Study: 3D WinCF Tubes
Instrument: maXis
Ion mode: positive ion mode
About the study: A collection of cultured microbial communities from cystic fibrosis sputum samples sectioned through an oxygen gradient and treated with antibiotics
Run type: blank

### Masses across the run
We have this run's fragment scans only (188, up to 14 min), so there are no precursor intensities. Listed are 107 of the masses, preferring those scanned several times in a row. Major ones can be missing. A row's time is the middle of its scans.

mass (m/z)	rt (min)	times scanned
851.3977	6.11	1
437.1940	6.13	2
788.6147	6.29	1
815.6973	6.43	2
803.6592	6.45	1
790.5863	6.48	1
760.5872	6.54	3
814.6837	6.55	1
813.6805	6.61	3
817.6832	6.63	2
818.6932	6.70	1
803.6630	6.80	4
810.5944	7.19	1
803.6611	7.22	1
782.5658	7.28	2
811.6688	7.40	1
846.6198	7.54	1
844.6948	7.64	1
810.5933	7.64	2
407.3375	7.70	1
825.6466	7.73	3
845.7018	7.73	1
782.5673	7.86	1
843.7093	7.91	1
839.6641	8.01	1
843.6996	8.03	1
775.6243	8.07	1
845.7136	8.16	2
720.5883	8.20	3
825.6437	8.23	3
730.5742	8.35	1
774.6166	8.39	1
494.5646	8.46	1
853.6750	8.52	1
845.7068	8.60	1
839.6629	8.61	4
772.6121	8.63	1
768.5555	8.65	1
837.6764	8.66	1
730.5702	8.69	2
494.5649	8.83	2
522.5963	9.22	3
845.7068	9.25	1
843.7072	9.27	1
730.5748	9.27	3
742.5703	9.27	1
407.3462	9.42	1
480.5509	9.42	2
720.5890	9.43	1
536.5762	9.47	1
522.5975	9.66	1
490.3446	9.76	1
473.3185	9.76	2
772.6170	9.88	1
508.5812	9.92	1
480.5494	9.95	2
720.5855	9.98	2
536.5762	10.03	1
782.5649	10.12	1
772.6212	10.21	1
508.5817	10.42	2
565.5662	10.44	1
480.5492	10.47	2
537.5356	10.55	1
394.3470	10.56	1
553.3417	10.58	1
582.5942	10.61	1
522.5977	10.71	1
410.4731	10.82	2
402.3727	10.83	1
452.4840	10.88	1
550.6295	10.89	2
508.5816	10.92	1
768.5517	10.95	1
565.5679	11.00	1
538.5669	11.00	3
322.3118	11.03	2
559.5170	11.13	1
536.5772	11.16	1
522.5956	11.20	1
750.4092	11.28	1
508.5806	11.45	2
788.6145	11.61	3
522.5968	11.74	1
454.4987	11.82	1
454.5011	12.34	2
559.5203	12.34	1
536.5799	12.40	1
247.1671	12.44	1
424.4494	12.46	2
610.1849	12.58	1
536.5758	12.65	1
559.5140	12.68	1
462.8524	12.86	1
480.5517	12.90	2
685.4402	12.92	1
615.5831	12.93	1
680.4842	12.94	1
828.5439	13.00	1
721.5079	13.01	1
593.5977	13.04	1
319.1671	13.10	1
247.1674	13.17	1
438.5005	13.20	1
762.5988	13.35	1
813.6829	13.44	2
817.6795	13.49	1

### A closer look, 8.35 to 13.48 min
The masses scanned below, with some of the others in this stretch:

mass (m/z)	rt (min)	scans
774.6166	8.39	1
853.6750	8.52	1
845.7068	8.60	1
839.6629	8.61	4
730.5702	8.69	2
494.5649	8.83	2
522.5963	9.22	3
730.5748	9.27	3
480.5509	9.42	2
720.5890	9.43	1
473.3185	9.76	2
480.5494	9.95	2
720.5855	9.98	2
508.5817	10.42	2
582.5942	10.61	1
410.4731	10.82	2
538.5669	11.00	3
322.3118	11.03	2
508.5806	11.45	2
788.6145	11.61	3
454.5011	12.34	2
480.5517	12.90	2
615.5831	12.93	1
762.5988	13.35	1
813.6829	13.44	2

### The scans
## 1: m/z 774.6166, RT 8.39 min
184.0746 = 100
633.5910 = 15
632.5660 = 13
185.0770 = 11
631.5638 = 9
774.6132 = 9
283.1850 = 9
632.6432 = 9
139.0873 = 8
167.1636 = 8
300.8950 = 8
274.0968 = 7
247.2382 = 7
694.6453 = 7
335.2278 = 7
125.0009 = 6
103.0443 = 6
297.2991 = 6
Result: Low-mass fragments fit 139.0873 C7H11N2O+.

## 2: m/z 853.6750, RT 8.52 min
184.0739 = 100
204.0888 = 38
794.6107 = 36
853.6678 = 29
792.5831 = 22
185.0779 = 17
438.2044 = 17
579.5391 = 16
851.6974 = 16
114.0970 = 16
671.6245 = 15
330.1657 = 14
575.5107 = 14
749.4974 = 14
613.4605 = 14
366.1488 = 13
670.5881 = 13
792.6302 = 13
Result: Ion formula probably C47H95N2NaO7P+. This scan alone may not settle the call. Estimated probability 0.80.

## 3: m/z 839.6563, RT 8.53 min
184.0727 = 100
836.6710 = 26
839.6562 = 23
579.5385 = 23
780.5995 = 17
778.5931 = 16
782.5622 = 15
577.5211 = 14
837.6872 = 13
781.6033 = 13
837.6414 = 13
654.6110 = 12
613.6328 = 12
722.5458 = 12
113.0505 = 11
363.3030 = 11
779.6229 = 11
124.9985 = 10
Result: A weak lead: PC O-40:5, C48H88NO7P, [M+NH4]+. This scan alone may not settle the call. Estimated probability 0.67.
Peak assignments:
  613.6328 C42H81N2+
  722.5458 C42H77NO6P+ (loss of C6H15NO)
  779.6229 C47H88O6P+ (loss of CH4N2O)
  781.6033 C46H86O7P+ (loss of C2H6N2)
  839.6562 C48H92N2O7P+ (precursor)

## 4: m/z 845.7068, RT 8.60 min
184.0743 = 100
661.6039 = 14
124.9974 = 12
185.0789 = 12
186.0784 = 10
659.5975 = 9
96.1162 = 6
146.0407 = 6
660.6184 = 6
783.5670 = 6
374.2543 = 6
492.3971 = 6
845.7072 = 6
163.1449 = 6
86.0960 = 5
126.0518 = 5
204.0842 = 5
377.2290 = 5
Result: Likely formula C48H94NO7P ([M+NH4]+, ion C48H98N2O7P+). Estimated probability 0.74.
Peak assignments:
  86.0960 C5H12N+
  124.9974 C4HN2O3+
  163.1449 C7H19N2O2+
  845.7072 C48H98N2O7P+ (precursor)

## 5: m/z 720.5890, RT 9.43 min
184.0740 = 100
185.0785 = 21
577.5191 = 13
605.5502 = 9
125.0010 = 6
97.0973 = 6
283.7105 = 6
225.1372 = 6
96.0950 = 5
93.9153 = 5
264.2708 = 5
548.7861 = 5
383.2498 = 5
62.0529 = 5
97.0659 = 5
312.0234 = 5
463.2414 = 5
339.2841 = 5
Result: Level 3: PC O-32:0 | C40H82NO7P | [M+H]+. Only the total of carbons and double bonds is known.
Peak assignments:
  577.5191 C37H69O4+
  605.5502 C39H73O4+

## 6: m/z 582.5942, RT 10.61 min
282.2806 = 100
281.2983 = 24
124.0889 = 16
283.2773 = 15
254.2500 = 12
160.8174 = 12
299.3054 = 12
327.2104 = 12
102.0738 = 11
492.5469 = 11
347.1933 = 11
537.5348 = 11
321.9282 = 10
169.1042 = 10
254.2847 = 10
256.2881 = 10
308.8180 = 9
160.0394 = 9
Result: The ion is C36H76N3O2+. Another ion of the same compound would help confirm this. Estimated probability 0.96.
Peak assignments:
  254.2847 C17H36N+
  282.2806 C18H36NO+
  299.3054 C18H39N2O+
  492.5469 C34H70N+ (loss of C2H6N2O2)
  537.5348 C34H69N2O2+ (loss of C2H7N)

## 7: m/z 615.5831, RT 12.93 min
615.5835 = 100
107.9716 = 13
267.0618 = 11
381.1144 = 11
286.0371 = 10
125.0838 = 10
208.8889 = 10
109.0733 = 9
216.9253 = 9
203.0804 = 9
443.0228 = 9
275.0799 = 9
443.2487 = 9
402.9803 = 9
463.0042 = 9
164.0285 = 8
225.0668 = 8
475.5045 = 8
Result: Ion formula probably C38H76N2NaO2+. Another ion of the same compound would help confirm this.

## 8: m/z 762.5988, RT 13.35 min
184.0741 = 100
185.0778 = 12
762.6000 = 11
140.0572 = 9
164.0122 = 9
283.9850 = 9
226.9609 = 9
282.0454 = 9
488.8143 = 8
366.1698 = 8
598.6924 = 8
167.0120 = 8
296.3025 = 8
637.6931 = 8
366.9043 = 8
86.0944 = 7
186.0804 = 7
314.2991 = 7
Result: PC 34:0, C42H84NO8P, [M+H]+; phosphatidylcholine by its class-specific fragments. Only the total of carbons and double bonds is known.

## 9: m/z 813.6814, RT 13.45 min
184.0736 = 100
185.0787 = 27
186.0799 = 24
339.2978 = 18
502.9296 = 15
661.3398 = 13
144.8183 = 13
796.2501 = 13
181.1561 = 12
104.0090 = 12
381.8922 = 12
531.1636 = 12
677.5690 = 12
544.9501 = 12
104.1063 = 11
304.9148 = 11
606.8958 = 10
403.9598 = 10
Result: SM 42:2;O2, C47H93N2O6P, [M+H]+; sphingomyelin by its class-specific fragments.
Peak assignments:
  104.1063 C5H14NO+
  339.2978 C20H39N2O2+

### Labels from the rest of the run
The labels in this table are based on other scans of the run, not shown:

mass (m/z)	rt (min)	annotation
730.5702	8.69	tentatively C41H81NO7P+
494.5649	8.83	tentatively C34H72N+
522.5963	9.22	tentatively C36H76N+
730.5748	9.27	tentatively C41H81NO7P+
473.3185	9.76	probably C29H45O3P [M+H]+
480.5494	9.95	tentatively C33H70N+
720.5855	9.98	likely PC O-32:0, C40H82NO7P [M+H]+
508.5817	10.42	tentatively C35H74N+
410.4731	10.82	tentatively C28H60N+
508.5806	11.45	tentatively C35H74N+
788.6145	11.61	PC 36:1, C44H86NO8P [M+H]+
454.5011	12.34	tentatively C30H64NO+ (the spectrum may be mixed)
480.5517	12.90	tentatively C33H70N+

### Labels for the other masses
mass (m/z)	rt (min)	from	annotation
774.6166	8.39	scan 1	unlabelled
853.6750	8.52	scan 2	tentatively C47H95N2NaO7P+
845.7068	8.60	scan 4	probably C48H94NO7P [M+NH4]+
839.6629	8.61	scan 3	tentatively PC O-40:5, C48H88NO7P [M+NH4]+
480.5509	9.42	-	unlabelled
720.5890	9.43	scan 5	PC O-32:0, C40H82NO7P [M+H]+
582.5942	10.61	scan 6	probably C36H76N3O2+
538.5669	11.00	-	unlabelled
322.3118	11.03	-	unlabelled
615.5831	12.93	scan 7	tentatively C38H76N2NaO2+
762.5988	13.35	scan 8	PC 34:0, C42H84NO8P [M+H]+
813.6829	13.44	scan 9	SM 42:2;O2, C47H93N2O6P [M+H]+